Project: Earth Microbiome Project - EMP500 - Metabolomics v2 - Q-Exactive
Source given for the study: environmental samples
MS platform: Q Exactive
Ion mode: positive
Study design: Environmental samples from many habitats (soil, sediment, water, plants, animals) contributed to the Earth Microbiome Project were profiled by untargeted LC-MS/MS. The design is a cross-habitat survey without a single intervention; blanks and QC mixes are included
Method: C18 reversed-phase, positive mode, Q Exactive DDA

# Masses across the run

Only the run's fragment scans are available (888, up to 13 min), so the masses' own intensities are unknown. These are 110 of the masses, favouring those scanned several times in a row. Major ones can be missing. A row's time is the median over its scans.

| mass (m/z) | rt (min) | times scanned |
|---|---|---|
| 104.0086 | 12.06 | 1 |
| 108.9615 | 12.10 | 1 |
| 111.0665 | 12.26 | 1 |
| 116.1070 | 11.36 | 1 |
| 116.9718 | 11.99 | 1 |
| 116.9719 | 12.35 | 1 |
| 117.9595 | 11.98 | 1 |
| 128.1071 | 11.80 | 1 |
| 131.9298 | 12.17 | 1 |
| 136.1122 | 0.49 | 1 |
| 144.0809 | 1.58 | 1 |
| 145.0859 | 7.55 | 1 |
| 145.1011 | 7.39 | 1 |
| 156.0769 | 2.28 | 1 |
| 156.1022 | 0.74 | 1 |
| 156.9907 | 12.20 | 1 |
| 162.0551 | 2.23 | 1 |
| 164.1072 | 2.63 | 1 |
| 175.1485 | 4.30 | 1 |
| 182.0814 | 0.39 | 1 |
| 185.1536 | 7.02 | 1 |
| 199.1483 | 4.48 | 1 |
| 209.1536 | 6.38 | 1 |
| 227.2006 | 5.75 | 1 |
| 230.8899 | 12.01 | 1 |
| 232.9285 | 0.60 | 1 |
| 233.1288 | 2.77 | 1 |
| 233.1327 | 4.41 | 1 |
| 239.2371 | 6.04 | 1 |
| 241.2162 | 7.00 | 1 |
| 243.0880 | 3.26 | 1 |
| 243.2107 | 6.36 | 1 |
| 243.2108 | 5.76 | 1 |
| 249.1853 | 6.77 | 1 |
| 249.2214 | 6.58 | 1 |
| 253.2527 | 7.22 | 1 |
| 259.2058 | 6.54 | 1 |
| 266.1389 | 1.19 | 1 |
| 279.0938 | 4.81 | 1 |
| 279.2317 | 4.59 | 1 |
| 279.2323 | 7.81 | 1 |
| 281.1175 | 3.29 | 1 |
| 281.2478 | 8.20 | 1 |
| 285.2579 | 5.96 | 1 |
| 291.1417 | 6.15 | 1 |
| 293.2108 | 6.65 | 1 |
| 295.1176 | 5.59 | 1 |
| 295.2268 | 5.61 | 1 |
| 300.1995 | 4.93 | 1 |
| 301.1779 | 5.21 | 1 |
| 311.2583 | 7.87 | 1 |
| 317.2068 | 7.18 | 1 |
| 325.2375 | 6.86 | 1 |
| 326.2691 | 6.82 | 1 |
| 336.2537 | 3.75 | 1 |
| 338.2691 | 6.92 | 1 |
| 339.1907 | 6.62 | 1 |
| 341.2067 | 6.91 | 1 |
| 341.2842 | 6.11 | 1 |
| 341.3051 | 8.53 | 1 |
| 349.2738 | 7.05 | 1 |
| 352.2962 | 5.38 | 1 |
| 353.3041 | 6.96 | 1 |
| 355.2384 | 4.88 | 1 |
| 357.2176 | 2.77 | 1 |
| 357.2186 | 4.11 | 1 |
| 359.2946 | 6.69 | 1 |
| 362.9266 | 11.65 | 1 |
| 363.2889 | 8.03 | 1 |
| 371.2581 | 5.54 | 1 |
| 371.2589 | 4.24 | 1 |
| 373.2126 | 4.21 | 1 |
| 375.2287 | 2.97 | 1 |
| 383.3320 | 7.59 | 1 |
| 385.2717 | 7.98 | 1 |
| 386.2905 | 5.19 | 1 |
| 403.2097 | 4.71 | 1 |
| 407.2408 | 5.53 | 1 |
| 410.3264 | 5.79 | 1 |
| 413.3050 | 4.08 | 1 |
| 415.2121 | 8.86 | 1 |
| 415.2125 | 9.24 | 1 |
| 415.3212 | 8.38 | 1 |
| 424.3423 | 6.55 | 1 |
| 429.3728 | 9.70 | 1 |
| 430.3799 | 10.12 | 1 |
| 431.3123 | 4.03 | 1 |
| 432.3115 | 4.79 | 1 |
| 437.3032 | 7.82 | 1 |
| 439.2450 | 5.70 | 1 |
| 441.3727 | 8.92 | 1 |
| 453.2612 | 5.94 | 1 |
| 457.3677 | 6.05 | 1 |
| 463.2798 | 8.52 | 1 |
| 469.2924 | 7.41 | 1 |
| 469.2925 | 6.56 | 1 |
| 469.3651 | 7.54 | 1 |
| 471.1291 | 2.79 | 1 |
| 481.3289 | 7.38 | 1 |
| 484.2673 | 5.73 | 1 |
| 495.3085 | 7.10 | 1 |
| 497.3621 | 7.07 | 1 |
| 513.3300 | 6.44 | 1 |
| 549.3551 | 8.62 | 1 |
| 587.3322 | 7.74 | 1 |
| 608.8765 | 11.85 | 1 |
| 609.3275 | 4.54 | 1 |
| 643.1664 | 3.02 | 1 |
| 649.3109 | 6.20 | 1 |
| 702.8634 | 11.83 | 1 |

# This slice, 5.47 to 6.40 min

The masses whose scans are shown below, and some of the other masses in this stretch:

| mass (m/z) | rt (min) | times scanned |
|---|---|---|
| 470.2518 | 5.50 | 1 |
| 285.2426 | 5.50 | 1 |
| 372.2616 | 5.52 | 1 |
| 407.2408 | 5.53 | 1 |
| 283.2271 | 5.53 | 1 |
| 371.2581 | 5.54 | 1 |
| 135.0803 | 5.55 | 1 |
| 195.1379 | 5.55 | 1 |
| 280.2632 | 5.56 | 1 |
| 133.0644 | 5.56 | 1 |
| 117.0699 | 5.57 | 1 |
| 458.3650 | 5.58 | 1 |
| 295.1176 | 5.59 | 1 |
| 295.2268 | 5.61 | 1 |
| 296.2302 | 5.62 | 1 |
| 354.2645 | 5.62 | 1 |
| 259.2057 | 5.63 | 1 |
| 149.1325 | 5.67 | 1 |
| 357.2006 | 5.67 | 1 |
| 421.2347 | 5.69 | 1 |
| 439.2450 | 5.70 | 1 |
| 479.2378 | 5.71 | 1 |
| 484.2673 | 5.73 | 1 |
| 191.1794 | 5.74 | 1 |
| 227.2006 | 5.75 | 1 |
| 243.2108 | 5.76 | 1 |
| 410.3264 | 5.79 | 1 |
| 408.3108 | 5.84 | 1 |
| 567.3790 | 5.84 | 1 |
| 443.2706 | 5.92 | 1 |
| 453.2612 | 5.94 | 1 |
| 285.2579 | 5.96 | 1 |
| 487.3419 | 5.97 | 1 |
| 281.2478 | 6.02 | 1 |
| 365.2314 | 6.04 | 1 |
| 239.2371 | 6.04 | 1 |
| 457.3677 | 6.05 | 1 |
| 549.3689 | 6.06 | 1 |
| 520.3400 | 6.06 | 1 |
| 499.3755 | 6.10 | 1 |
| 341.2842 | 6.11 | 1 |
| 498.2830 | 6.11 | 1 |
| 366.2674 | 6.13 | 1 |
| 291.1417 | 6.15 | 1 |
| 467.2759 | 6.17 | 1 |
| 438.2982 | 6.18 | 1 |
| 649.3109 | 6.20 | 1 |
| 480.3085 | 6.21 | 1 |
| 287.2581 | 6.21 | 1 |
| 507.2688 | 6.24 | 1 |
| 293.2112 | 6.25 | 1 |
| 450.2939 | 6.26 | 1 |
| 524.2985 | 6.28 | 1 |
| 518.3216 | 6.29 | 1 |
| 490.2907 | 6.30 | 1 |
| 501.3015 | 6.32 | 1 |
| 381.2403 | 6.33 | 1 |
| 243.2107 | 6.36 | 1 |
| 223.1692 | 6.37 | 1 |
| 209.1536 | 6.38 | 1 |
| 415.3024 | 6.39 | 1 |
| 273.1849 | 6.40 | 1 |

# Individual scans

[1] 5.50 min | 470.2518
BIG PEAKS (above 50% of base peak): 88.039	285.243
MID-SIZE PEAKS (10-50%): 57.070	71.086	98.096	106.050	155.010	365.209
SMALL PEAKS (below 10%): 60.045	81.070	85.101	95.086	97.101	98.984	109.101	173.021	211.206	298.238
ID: A weak lead: LPS 14:0, C20H40NO9P, [M+H]+. (p = 0.59).
Fragment ions: 57.070 C4H9+; 60.045 C2H6NO+; 71.086 C5H11+; 81.070 C6H9+; 85.101 C6H13+; 88.039 C3H6NO2+; 95.086 C7H11+; 97.101 C7H13+; 98.096 C6H12N+; 98.984 H4O4P+; 106.050 C3H8NO3+; 109.101 C8H13+; 155.010 C3H8O5P+; 173.021 C3H10O6P+; 211.206 C14H27O+; 285.243 C17H33O3+; 298.238 C17H32NO3+; 365.209 C17H34O6P+

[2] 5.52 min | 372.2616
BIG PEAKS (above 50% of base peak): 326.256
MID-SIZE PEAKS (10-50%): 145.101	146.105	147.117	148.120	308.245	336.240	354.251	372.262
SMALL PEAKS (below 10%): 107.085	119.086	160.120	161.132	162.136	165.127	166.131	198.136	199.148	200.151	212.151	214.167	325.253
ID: Ion formula C24H35O3+; adduct and structure open. What was isolated is the M+1 isotope of that ion.

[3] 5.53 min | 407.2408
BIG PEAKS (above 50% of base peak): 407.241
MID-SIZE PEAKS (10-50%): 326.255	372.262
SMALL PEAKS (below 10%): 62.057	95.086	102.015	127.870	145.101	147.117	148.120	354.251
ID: Ion formula C21H36NaO6+; adduct and structure open. This scan alone may not settle the call.

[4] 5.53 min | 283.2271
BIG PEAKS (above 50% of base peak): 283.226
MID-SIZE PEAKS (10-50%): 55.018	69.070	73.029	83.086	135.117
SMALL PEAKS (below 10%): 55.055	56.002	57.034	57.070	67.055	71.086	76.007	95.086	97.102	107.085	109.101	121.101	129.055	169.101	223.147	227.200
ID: A weak lead: MG 14:1, C17H32O4, [M+H-H2O]+. (p = 0.53).
Fragment ions: 55.018 C3H3O+; 55.055 C4H7+; 57.034 C3H5O+; 57.070 C4H9+; 67.055 C5H7+; 69.070 C5H9+; 71.086 C5H11+; 73.029 C3H5O2+; 83.086 C6H11+; 95.086 C7H11+; 97.102 C7H13+; 107.085 C8H11+; 109.101 C8H13+; 121.101 C9H13+; 129.055 C6H9O3+; 135.117 C10H15+; 227.200 C14H27O2+; 283.226 C17H31O3+ precursor

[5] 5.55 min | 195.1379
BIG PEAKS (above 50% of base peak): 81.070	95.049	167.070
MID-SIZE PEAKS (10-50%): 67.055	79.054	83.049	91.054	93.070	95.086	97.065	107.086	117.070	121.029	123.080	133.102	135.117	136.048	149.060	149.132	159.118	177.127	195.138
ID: Ion formula C12H19O2+; adduct and structure open. (p = 1.00).
Fragment ions: 67.055 C5H7+; 79.054 C6H7+; 81.070 C6H9+; 83.049 C5H7O+; 91.054 C7H7+; 93.070 C7H9+; 95.049 C6H7O+; 95.086 C7H11+; 97.065 C6H9O+; 107.086 C8H11+; 117.070 C9H9+; 123.080 C8H11O+; 133.102 C10H13+; 135.117 C10H15+; 149.132 C11H17+; 159.118 C12H15+; 177.127 C12H17O+; 195.138 C12H19O2+ precursor

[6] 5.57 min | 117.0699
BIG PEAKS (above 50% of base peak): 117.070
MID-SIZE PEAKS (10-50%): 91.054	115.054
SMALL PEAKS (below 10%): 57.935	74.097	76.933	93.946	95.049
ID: Ion formula C9H9+; adduct and structure open.

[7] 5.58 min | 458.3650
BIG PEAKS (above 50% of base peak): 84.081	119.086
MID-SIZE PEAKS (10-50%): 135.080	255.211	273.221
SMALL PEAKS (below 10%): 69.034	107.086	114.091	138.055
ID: Best ion formula, uncertain: C29H48NO3+. (p = 0.54).
Chance of each structure for C29H47NO3 [M+H]+: 0.41 CC(=O)N1CC(C)CCC12OC1CC3C4CCC5CC(O)CCC5(C)C4CCC3(C)C1C2C; 0.03 CC(=O)OC1CCC2(C)C(CCC3C2CCC2(C)C3CC3OC4(CCC(C)CN4)C(C)C32)C1; 0.56 none of these
Fragment ions: 84.081 C5H10N+; 107.086 C8H11+; 114.091 C6H12NO+; 119.086 C9H11+; 135.080 C9H11O+; 138.055 C7H8NO2+; 255.211 C19H27+; 273.221 C19H29O+

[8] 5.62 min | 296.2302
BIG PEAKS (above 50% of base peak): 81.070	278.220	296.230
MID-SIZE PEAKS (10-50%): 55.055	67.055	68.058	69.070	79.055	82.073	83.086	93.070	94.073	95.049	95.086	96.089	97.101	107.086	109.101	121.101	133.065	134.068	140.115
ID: Ion formula C18H31O3+; adduct and structure open. What was isolated is the M+1 isotope of that ion. (p = 0.95)

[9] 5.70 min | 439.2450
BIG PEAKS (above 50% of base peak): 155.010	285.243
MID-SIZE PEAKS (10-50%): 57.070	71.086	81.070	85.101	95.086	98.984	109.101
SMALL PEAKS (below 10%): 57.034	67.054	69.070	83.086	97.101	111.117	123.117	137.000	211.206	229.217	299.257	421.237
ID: Ion formula C20H40O8P+; adduct and structure open. (p = 0.97). Likely class: Glycerophospholipids.
Fragment ions: 57.034 C3H5O+; 57.070 C4H9+; 69.070 C5H9+; 71.086 C5H11+; 81.070 C6H9+; 83.086 C6H11+; 85.101 C6H13+; 95.086 C7H11+; 97.101 C7H13+; 98.984 H4O4P+; 109.101 C8H13+; 123.117 C9H15+; 155.010 C3H8O5P+; 211.206 C14H27O+; 285.243 C17H33O3+; 421.237 C20H38O7P+

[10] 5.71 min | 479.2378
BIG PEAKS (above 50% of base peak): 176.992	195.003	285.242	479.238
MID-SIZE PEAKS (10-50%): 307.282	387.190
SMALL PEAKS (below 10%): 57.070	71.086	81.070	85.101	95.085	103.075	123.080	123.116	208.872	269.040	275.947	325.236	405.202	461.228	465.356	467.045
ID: Likely the lipid LPG 14:0 (C20H41O9P, [M+Na]+). (p = 0.89).
Fragment ions: 57.070 C4H9+; 71.086 C5H11+; 81.070 C6H9+; 85.101 C6H13+; 95.085 C7H11+; 103.075 C5H11O2+; 176.992 C3H7NaO5P+; 195.003 C3H9NaO6P+; 269.040 C6H15NaO8P+; 285.242 C17H33O3+; 325.236 C17H34NaO4+; 387.190 C17H33NaO6P+; 405.202 C17H35NaO7P+; 461.228 C20H39NaO8P+; 479.238 C20H41NaO9P+ precursor

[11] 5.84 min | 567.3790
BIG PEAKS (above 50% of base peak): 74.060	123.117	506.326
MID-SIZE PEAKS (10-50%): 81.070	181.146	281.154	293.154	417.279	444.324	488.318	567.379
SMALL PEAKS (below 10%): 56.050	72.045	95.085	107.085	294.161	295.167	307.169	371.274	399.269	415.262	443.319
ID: Best ion formula, uncertain: C34H51N2O5+. (p = 0.54).
Fragment ions: 56.050 C3H6N+; 72.045 C3H6NO+; 74.060 C3H8NO+; 81.070 C6H9+; 95.085 C7H11+; 107.085 C8H11+; 123.117 C9H15+; 281.154 C19H21O2+; 293.154 C20H21O2+; 307.169 C21H23O2+; 371.274 C28H35+; 417.279 C29H37O2+; 444.324 C28H44O4+•; 506.326 C32H44NO4+; 567.379 C34H51N2O5+ precursor

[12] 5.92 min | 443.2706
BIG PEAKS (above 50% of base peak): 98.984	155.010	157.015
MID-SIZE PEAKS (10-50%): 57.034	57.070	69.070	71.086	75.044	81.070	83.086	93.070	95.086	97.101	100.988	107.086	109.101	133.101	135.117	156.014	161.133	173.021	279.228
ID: Fragments with one fitting formula: 161.133 C12H17+, 135.117 C10H15+, 133.101 C10H13+, 109.101 C8H13+, 107.086 C8H11+, 97.101 C7H13+, 95.086 C7H11+, 93.070 C7H9+, 83.086 C6H11+, 81.070 C6H9+, 75.044 C3H7O2+, 71.086 C5H11+, 69.070 C5H9+, 57.070 C4H9+, 57.034 C3H5O+.

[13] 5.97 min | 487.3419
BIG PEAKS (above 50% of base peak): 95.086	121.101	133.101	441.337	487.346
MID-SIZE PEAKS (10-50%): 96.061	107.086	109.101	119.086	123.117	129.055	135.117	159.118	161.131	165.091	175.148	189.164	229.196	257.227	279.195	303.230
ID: Ion formula C30H47O5+; adduct and structure open. (p = 1.00).
Fragment ions: 95.086 C7H11+; 107.086 C8H11+; 109.101 C8H13+; 119.086 C9H11+; 121.101 C9H13+; 123.117 C9H15+; 129.055 C6H9O3+; 133.101 C10H13+; 135.117 C10H15+; 159.118 C12H15+; 165.091 C10H13O2+; 175.148 C13H19+; 189.164 C14H21+; 229.196 C17H25+; 257.227 C19H29+; 279.195 C17H27O3+; 441.337 C29H45O3+; 487.346 C30H47O5+ precursor

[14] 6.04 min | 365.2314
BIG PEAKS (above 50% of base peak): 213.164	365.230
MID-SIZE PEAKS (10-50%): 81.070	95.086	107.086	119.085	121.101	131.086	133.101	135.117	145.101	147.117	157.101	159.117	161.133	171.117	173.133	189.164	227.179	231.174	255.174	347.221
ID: Candidate ion formulas, none certain: C21H33O5+, score 0.87. If C21H33O5+: peaks explained: 347.221 C21H31O4+, 255.174 C18H23O+, 231.174 C16H23O+, 227.179 C17H23+, 213.164 C16H21+, 189.164 C14H21+, 173.133 C13H17+, 171.117 C13H15+, 161.133 C12H17+, 159.117 C12H15+, 157.101 C12H13+, 147.117 C11H15+, 145.101 C11H13+, 135.117 C10H15+, 133.101 C10H13+, 131.086 C10H11+, 121.101 C9H13+, 119.085 C9H11+, 107.086 C8H11+, 95.086 C7H11+, 81.070 C6H9+. Neutral losses: H2O to 347.221.

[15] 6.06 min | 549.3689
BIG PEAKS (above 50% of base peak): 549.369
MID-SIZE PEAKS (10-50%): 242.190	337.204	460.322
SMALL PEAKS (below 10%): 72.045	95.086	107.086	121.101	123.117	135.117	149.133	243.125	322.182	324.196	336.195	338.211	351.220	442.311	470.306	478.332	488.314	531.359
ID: Best ion formula, uncertain: C34H49N2O4+. (p = 0.56).
Fragment ions: 72.045 C3H6NO+; 95.086 C7H11+; 107.086 C8H11+; 121.101 C9H13+; 123.117 C9H15+; 135.117 C10H15+; 149.133 C11H17+; 242.190 C17H24N+; 324.196 C21H26NO2+; 337.204 C22H27NO2+•; 338.211 C22H28NO2+; 442.311 C31H40NO+; 460.322 C31H42NO2+; 470.306 C32H40NO2+; 478.332 C31H44NO3+; 531.359 C34H47N2O3+; 549.369 C34H49N2O4+ precursor

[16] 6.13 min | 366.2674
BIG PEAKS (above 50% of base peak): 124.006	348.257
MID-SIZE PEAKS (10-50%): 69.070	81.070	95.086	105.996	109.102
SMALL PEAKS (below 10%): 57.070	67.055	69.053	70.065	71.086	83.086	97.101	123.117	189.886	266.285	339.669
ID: C18H40NO4S+; most likely C18H39NO4S as [M+H]+. No structure assigned. (p = 0.98). Likely class: Organic sulfonic acids and derivatives.
Chance of each structure for C18H39NO4S [M+H]+: 0.49 2-amino-3-hydroxy-octadecane-1-sulfonate, CCCCCCCCCCCCCCCC(O)C(N)CS(=O)(=O)O; 0.51 none of these
Fragment ions: 57.070 C4H9+; 67.055 C5H7+; 69.070 C5H9+; 70.065 C4H8N+; 71.086 C5H11+; 81.070 C6H9+; 83.086 C6H11+; 95.086 C7H11+; 97.101 C7H13+; 105.996 C2H4NO2S+; 109.102 C8H13+; 123.117 C9H15+; 124.006 C2H6NO3S+; 266.285 C18H36N+; 348.257 C18H38NO3S+

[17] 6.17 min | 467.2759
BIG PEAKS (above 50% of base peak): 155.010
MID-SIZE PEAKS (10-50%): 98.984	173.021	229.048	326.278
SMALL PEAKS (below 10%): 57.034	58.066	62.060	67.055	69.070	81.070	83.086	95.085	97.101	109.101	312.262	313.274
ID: C22H44O8P+; most likely C22H43O8P as [M+H]+. No structure assigned. (p = 0.92). Likely class: Glycerophospholipids.
Fragment ions: 57.034 C3H5O+; 81.070 C6H9+; 83.086 C6H11+; 95.085 C7H11+; 98.984 H4O4P+; 109.101 C8H13+; 155.010 C3H8O5P+; 173.021 C3H10O6P+; 229.048 C6H14O7P+; 313.274 C19H37O3+

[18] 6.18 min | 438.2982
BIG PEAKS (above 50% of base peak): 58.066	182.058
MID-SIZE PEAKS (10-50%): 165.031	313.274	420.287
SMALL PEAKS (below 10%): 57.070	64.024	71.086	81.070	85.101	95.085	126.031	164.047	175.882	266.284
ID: C21H45NO6P+; most likely C21H44NO6P as [M+H]+. No structure assigned. (p = 0.90).
Fragment ions: 57.070 C4H9+; 58.066 C3H8N+; 81.070 C6H9+; 85.101 C6H13+; 95.085 C7H11+; 126.031 C2H9NO3P+; 164.047 C5H11NO3P+; 165.031 C5H10O4P+; 182.058 C5H13NO4P+; 313.274 C19H37O3+; 420.287 C21H43NO5P+

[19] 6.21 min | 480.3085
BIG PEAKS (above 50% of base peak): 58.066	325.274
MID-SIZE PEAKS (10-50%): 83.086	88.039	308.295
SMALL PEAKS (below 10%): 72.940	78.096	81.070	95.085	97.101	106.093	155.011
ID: C23H47NO7P+; most likely C23H46NO7P as [M+H]+. No structure assigned. (p = 0.94). Likely class: Glycerophospholipids.
Fragment ions: 58.066 C3H8N+; 81.070 C6H9+; 83.086 C6H11+; 88.039 C3H6NO2+; 95.085 C7H11+; 97.101 C7H13+; 155.011 C3H8O5P+; 308.295 C20H38NO+; 325.274 C20H37O3+

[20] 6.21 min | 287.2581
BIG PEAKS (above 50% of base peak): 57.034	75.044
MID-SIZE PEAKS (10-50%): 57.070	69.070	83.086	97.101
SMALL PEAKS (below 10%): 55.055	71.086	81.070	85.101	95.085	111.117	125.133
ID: C17H35O3+; most likely C17H34O3 as [M+H]+. No structure assigned. (p = 0.98).
Fragment ions: 55.055 C4H7+; 57.034 C3H5O+; 57.070 C4H9+; 69.070 C5H9+; 71.086 C5H11+; 75.044 C3H7O2+; 83.086 C6H11+; 97.101 C7H13+; 111.117 C8H15+; 125.133 C9H17+

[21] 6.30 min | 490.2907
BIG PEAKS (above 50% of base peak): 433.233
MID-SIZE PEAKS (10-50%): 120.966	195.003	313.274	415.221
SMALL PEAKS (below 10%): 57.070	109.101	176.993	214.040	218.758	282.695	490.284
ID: C22H46NNaO7P+; most likely C22H46NO7P as [M+Na]+. No structure assigned. (p = 0.97). Likely class: Glycerophospholipids.
Chance of each structure for C22H46NO7P [M+Na]+: 0.18 CCCCCCCCCCCCCCCC(=O)OCC(O)COP(=O)(O)OCCNC (in silico); 0.82 none of these
Fragment ions: 57.070 C4H9+; 176.993 C3H7NaO5P+; 195.003 C3H9NaO6P+; 313.274 C19H37O3+; 415.221 C19H37NaO6P+; 433.233 C19H39NaO7P+

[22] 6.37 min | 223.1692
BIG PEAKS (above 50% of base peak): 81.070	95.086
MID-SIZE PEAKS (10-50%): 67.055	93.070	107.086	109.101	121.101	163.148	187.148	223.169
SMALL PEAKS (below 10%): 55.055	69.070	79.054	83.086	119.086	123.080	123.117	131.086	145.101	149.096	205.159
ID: Level 3: related to FA 18:3 ethyl ester, with -C6H12 (-84.0939 Da). Likely C14H22O2, observed as [M+H]+. Probably C6H12 fewer (shorter chain); the site is not known. The scaffold is a hypothesis.
Fragment ions: 55.055 C4H7+; 67.055 C5H7+; 69.070 C5H9+; 79.054 C6H7+; 81.070 C6H9+; 83.086 C6H11+; 93.070 C7H9+; 95.086 C7H11+; 107.086 C8H11+; 109.101 C8H13+; 119.086 C9H11+; 121.101 C9H13+; 123.080 C8H11O+; 123.117 C9H15+; 145.101 C11H13+; 149.096 C10H13O+; 163.148 C12H19+; 187.148 C14H19+; 223.169 C14H23O2+ precursor

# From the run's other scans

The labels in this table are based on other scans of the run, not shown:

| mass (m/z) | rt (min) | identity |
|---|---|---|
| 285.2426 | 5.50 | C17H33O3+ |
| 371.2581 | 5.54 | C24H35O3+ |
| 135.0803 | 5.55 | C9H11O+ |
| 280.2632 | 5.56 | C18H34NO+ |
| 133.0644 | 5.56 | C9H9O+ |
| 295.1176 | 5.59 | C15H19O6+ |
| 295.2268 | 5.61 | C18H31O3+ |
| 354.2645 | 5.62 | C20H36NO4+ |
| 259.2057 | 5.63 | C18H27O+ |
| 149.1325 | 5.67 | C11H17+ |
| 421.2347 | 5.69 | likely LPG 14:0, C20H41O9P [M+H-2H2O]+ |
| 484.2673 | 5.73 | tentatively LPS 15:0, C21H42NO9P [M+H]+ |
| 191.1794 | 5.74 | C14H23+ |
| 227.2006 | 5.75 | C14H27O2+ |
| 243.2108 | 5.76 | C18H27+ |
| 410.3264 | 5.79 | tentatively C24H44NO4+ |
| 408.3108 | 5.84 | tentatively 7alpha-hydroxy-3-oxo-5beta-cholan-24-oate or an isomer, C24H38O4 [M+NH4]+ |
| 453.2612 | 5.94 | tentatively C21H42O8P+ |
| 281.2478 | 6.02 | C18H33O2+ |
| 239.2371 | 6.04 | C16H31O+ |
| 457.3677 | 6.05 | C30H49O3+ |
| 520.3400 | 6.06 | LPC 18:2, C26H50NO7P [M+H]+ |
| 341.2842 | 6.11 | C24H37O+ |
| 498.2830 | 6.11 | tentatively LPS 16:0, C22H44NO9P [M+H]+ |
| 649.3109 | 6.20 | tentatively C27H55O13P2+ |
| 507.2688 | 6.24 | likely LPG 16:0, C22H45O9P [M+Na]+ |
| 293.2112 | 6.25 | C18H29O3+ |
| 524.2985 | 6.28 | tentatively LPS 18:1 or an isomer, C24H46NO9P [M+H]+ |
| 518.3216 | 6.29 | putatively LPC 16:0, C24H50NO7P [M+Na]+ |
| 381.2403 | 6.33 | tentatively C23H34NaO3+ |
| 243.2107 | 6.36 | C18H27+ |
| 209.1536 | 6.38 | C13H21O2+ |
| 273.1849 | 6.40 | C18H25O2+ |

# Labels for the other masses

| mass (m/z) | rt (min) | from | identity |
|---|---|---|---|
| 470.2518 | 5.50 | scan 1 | tentatively LPS 14:0, C20H40NO9P [M+H]+ |
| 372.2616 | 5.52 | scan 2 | perhaps an isotope peak of C24H35O3+ |
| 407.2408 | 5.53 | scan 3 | probably C21H36NaO6+ |
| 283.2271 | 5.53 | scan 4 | tentatively MG 14:1, C17H32O4 [M+H-H2O]+ |
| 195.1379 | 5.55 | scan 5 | C12H19O2+ |
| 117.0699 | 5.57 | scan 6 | probably C9H9+ |
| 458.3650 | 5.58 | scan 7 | tentatively C29H48NO3+ |
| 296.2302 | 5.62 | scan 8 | perhaps an isotope peak of C18H31O3+ |
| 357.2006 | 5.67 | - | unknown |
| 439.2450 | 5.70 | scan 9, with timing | probably [M+H-H2O]+ of the molecule that gives 479.2378 (likely LPG 14:0) |
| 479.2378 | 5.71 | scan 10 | likely LPG 14:0, C20H41O9P [M+Na]+ |
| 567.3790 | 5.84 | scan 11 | tentatively C34H51N2O5+ |
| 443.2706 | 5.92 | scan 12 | unknown |
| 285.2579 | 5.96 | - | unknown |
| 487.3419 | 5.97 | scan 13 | C30H47O5+ |
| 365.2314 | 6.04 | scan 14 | unknown |
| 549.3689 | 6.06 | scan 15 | tentatively C34H49N2O4+ |
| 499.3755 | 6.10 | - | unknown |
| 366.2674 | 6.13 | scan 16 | probably C18H39NO4S [M+H]+ |
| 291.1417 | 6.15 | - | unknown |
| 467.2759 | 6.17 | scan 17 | probably C22H43O8P [M+H]+ |
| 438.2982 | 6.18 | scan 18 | probably C21H44NO6P [M+H]+ |
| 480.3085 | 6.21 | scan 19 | probably C23H46NO7P [M+H]+ |
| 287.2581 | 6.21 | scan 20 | probably C17H34O3 [M+H]+ |
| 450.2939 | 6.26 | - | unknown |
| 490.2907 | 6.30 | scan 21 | probably C22H46NO7P [M+Na]+ |
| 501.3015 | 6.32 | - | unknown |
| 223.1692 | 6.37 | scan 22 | probably C14H22O2 [M+H]+ |
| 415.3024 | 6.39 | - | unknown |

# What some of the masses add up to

- At 5.71 min, 2 masses probably come from one molecule, likely LPG 14:0 (C20H41O9P): 479.2378 [M+Na]+ and 439.2450 [M+H-H2O]+.